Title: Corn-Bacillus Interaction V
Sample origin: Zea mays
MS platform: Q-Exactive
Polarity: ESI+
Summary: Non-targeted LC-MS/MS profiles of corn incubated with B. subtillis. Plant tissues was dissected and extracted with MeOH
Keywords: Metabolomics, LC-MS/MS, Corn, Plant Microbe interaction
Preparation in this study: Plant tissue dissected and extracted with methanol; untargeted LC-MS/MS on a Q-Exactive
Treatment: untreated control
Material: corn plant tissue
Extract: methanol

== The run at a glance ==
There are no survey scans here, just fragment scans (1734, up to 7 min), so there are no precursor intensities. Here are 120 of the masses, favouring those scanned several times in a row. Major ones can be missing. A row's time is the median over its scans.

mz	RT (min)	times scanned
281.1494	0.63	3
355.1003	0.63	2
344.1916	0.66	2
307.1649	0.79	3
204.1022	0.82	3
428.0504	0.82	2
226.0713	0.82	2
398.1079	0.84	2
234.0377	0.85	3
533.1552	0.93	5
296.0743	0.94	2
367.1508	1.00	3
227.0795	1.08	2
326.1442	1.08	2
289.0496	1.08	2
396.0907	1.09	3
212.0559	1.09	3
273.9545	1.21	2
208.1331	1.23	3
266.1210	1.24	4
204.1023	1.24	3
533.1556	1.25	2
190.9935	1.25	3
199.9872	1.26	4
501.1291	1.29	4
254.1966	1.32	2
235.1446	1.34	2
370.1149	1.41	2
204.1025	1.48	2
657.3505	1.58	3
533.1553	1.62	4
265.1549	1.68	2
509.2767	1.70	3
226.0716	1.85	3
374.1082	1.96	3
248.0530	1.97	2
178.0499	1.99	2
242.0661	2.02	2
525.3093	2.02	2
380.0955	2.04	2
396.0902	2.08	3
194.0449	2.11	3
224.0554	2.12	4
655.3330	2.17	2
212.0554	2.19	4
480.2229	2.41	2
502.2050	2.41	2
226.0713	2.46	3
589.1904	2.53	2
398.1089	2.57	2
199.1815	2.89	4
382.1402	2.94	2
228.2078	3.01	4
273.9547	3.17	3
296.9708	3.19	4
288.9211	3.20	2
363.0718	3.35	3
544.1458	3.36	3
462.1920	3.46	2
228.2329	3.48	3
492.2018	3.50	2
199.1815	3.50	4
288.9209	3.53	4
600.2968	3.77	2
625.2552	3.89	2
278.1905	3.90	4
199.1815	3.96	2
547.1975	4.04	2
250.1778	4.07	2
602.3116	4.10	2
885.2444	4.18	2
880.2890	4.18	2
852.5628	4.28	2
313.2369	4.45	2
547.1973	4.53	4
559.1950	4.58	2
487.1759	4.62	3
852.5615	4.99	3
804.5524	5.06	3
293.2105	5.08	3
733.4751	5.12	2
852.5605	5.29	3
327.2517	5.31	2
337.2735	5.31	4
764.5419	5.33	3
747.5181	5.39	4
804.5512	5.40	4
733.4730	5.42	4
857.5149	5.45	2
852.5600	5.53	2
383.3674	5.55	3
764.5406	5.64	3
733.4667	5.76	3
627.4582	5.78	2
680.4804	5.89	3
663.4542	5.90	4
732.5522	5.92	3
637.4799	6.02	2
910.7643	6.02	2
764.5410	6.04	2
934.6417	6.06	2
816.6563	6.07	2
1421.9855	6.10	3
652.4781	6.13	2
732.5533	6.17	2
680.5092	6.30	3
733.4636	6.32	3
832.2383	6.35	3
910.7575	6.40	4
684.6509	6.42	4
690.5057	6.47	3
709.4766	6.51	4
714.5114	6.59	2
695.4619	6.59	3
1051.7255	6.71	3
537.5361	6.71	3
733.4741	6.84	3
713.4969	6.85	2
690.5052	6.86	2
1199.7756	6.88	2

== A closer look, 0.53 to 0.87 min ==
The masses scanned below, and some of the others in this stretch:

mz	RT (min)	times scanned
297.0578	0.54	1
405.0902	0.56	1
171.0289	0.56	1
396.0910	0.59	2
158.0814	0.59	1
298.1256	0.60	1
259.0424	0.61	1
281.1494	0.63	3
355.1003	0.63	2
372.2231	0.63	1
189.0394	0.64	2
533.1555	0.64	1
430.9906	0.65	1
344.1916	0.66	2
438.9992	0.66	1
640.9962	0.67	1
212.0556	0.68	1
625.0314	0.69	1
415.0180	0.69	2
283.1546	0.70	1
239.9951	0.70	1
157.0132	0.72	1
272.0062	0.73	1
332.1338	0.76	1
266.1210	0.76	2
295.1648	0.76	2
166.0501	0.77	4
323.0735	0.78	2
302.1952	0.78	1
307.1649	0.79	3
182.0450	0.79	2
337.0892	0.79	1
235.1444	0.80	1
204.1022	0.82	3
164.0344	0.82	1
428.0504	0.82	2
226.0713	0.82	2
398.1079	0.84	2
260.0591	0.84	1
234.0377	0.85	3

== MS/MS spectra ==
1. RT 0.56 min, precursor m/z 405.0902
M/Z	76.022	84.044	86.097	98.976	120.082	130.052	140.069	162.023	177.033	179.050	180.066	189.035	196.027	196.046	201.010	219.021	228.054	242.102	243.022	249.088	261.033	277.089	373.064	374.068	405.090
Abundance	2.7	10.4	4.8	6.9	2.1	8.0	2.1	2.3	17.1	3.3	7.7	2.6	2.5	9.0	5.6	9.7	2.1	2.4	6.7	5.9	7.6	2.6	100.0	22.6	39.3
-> Mass differences fit CH4O to 373.064. Fragments with one fitting formula: 84.044 C4H6NO+.

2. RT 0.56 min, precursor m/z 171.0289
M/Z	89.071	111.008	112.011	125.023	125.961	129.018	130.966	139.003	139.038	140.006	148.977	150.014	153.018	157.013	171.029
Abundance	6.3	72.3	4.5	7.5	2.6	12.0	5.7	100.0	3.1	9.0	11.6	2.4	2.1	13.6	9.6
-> The ion is C7H7O5+.
Assigned peaks:
111.008 C5H3O3+
125.023 C6H5O3+
129.018 C5H5O4+
157.013 C6H5O5+
171.029 C7H7O5+ precursor

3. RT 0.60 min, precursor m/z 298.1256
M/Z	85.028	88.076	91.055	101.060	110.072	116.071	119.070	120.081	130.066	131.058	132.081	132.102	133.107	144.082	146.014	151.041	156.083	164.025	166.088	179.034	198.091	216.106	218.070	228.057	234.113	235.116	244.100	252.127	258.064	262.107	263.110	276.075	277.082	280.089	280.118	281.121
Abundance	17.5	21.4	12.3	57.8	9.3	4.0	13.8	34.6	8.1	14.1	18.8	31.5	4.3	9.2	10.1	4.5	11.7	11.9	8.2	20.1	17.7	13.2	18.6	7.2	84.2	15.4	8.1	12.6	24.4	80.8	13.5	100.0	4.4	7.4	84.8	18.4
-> Fragments with one fitting formula: 132.081 C9H10N+, 120.081 C8H10N+, 119.070 C5H11O3+, 91.055 C7H7+, 88.076 C4H10NO+, 85.028 C4H5O2+.

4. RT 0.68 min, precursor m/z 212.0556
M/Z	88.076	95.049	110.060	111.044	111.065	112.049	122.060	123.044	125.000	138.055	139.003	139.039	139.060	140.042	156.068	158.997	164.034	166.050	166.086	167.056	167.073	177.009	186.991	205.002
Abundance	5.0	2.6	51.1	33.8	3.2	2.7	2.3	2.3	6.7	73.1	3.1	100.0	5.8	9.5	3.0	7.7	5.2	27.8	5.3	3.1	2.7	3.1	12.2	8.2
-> [M+H]+ of C9H9NO5, probably DIMBOA, COc1ccc2c(c1)OC(O)C(=O)N2O.
Structure candidates for C9H9NO5 [M+H]+, most likely first:
DIMBOA, COc1ccc2c(c1)OC(O)C(=O)N2O (73%)
2,5-dihydroxy-7-methoxy-4H-1,4-benzoxazin-3-one, COc1cc(O)c2c(c1)OC(O)C(=O)N2 (3%)
none of these (24%)
Assigned peaks:
110.060 C6H8NO+
111.044 C6H7O2+
138.055 C7H8NO2+
139.039 C7H7O3+
164.034 C8H6NO3+
166.050 C8H8NO3+

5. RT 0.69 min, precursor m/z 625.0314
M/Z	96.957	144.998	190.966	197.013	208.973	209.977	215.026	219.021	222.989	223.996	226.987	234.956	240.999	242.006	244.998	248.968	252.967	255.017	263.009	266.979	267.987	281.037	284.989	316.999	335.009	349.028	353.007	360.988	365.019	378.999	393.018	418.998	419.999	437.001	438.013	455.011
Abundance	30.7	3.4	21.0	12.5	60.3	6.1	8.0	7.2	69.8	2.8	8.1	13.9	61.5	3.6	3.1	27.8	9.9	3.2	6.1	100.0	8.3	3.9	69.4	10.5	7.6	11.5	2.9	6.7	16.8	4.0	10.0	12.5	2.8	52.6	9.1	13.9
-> Candidate ion formulas, none certain: C16H23N2O20P2+, score 0.48.

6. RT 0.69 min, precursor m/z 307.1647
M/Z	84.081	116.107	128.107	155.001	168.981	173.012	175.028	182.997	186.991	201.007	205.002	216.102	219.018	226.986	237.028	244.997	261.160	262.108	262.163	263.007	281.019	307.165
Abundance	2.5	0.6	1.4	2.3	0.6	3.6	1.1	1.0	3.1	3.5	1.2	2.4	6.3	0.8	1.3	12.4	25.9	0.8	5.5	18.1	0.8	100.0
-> Probably not a sample metabolite as such: calcium adduct ion, CaC10H27N4O4+.

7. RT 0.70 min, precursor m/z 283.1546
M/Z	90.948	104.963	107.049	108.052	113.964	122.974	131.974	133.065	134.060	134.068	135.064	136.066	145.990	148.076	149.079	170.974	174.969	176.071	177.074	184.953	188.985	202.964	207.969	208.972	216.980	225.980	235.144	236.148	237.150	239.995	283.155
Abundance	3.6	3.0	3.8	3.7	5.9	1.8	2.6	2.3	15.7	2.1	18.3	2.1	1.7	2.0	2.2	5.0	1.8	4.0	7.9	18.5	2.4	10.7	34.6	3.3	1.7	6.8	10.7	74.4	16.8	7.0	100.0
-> Best ion formula, uncertain: C15H23O5+. This scan alone may not settle the call.

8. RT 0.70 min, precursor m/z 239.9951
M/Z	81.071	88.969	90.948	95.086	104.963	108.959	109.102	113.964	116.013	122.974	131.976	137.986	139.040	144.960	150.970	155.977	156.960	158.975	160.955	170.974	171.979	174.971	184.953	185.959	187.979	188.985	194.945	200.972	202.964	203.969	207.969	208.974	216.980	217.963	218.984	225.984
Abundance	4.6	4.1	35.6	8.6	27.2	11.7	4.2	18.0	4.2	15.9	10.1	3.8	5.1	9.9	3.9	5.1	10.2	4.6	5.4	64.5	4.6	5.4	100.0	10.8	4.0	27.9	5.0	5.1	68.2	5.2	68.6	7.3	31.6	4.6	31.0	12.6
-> Reads as inorganic or metal-containing ion.

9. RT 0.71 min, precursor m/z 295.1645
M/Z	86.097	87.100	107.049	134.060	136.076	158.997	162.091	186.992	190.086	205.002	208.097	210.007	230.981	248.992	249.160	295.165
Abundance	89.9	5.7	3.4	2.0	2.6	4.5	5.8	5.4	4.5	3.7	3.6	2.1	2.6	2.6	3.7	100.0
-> [M+H]+ of C15H22N2O4; a weak lead is H-Leu-Tyr-OH, CC(C)CC(N)C(=O)NC(Cc1ccc(O)cc1)C(=O)O or something close to it. This scan alone may not settle the call.
Structure candidates for C15H22N2O4 [M+H]+, most likely first:
H-Leu-Tyr-OH, CC(C)CC(N)C(=O)NC(Cc1ccc(O)cc1)C(=O)O (11%)
Ile-Tyr, CCC(C)C(N)C(=O)NC(Cc1ccc(O)cc1)C(=O)O (8%)
none of these (81%)
Assigned peaks:
86.097 C5H12N+
162.091 C10H12NO+
190.086 C11H12NO2+
249.160 C14H21N2O2+
295.165 C15H23N2O4+ precursor

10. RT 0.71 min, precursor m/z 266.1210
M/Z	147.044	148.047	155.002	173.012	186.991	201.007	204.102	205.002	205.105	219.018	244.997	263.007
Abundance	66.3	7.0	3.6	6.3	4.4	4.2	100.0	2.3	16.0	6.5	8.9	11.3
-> Candidate ion formulas, none certain: C14H20NO2S+, score 0.51. The first would be C14H19NO2S as [M+H]+. If C14H20NO2S+: peaks explained: 204.102 C12H14NO2+, 147.044 C9H7O2+.

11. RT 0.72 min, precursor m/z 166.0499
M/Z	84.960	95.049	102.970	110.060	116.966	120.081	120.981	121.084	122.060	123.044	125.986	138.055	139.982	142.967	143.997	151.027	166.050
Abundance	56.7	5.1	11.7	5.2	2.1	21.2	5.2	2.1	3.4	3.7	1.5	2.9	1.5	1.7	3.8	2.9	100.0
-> The ion is C8H8NO3+. This scan alone may not settle the call.

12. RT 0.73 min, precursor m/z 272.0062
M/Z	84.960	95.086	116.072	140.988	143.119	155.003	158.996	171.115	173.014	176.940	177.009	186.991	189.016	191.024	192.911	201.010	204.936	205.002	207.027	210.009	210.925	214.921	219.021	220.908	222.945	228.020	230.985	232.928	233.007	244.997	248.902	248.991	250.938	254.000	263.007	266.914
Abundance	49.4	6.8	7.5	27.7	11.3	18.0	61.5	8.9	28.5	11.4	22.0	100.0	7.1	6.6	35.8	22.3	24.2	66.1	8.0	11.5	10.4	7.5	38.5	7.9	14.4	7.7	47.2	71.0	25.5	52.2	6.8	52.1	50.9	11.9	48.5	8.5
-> Fragments with one fitting formula: 116.072 C5H10NO2+.

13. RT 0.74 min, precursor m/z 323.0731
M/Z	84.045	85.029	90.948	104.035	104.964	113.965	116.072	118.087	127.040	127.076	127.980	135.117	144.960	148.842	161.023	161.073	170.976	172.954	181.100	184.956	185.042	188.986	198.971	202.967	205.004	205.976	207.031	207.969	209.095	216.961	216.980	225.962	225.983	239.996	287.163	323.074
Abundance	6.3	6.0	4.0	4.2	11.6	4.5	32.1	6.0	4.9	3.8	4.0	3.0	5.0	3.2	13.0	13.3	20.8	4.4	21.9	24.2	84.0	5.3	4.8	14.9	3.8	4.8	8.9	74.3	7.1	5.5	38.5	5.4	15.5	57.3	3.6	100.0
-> C13H16NaO8+; most likely C13H16O8 as [M+Na]+. No structure assigned. Much of the strong signal is not assigned to this ion.

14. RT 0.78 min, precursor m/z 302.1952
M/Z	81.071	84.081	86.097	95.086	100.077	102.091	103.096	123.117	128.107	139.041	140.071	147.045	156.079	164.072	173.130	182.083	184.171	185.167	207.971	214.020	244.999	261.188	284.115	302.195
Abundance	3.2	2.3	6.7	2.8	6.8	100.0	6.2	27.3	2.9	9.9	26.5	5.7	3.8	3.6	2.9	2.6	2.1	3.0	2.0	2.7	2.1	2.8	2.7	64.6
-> Tentatively CC1(C)CC(OC(=O)CCC(=O)O)CC(C)(C)N1CCO (C15H27NO5, [M+H]+).
Structure candidates for C15H27NO5 [M+H]+, most likely first:
CC1(C)CC(OC(=O)CCC(=O)O)CC(C)(C)N1CCO (61%)
CC1(C)CC(O)CC(C)(C)N1CCOC(=O)CCC(=O)O (5%)
CCON1C(C)(C)CC(OC(=O)CCC(=O)O)CC1(C)C (4%)
CC(O)N1C(C)(C)CC(OC(=O)CCC(=O)O)CC1(C)C (3%)
none of these (27%)
Assigned peaks:
86.097 C5H12N+
100.077 C5H10NO+
102.091 C5H12NO+
123.117 C9H15+
140.071 C7H10NO2+
302.195 C15H28NO5+ precursor

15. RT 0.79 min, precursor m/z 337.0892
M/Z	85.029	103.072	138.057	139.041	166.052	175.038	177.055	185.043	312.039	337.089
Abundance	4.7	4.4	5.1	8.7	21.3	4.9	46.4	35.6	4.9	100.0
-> C14H18NaO8+; most likely C14H18O8 as [M+Na]+. No structure assigned.
Assigned peaks:
85.029 C4H5O2+
175.038 C10H7O3+
177.055 C10H9O3+
185.043 C6H10NaO5+
337.089 C14H18NaO8+ precursor

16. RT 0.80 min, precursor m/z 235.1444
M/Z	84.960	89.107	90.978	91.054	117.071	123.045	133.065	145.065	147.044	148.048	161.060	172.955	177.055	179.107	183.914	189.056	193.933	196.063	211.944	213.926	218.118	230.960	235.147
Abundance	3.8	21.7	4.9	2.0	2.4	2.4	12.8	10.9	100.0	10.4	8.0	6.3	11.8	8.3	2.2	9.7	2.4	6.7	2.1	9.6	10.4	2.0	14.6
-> [M+H]+ of C13H18N2O2; a weak lead is Coumaroyl putrescin, NCCCCNC(=O)C=Cc1ccc(O)cc1 or something close to it. Class: Cinnamic acids and derivatives.
Structure candidates for C13H18N2O2 [M+H]+, most likely first:
Coumaroyl putrescin, NCCCCNC(=O)C=Cc1ccc(O)cc1 (21%)
none of these (79%)
Assigned peaks:
89.107 C4H13N2+
133.065 C9H9O+
145.065 C10H9O+
147.044 C9H7O2+
161.060 C10H9O2+
179.107 C11H15O2+
218.118 C13H16NO2+

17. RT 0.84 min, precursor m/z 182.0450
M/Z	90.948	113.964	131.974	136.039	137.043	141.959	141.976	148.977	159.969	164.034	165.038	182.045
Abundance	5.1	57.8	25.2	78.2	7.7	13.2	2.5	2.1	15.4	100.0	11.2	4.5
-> Likely DIBOA, O=C1C(O)Oc2ccccc2N1O or a close isomer (C8H7NO4, [M+H]+).
Structure candidates for C8H7NO4 [M+H]+, most likely first:
DIBOA, O=C1C(O)Oc2ccccc2N1O (47%)
O=C1Nc2ccc(O)cc2OC1O (4%)
none of these (49%)
Assigned peaks:
136.039 C7H6NO2+
164.034 C8H6NO3+
182.045 C8H8NO4+ precursor

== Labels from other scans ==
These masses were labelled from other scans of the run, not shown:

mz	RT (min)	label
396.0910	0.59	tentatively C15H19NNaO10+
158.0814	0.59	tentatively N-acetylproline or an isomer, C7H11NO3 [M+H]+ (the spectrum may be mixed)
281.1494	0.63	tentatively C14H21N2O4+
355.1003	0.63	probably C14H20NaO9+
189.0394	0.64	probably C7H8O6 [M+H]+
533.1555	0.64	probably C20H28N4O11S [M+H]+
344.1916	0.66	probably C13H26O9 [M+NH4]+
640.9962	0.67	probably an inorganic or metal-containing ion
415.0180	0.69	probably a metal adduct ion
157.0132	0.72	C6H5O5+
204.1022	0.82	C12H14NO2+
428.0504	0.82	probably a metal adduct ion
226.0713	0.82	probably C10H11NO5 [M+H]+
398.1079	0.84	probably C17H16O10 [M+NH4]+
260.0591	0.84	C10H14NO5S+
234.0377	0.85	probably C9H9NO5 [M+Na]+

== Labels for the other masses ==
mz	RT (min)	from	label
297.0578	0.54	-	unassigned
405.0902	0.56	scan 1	unassigned
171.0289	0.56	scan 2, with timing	probably [M+H-H2O]+ of the molecule that gives 189.0394 (C7H8O6)
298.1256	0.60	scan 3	unassigned
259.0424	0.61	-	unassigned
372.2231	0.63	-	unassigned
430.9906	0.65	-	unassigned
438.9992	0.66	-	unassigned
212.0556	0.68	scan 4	likely DIMBOA, C9H9NO5 [M+H]+
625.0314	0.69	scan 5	unassigned
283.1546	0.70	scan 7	tentatively C15H23O5+
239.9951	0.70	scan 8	probably an inorganic or metal-containing ion
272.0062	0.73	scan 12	unassigned
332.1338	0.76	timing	probably [M+NH4]+ of the molecule that gives 337.0892 (C14H18O8)
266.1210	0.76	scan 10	unassigned
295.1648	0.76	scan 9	tentatively H-Leu-Tyr-OH or an isomer, C15H22N2O4 [M+H]+
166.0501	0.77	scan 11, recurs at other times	probably C8H8NO3+ (perhaps background, or a peak's tail)
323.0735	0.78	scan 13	probably C13H16O8 [M+Na]+ (the spectrum may be mixed)
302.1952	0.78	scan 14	tentatively CC1(C)CC(OC(=O)CCC(=O)O)CC(C)(C)N1CCO, C15H27NO5 [M+H]+, usually a lab contaminant
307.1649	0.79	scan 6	probably a calcium adduct ion
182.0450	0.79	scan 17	likely DIBOA or an isomer, C8H7NO4 [M+H]+
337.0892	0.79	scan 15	probably C14H18O8 [M+Na]+
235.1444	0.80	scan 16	tentatively Coumaroyl putrescin or an isomer, C13H18N2O2 [M+H]+
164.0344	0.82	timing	probably [M+H-H2O]+ of the molecule that gives 182.0450 (likely DIBOA or an isomer)

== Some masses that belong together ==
- At 0.64 min, 2 masses probably come from one molecule, C7H8O6: 189.0394 [M+H]+ and 171.0289 [M+H-H2O]+.
- At 0.79 min, 2 masses probably come from one molecule, likely DIBOA or an isomer (C8H7NO4): 182.0450 [M+H]+ and 164.0344 [M+H-H2O]+.
- At 0.79 min, 2 masses probably come from one molecule, C14H18O8: 337.0892 [M+Na]+ and 332.1338 [M+NH4]+.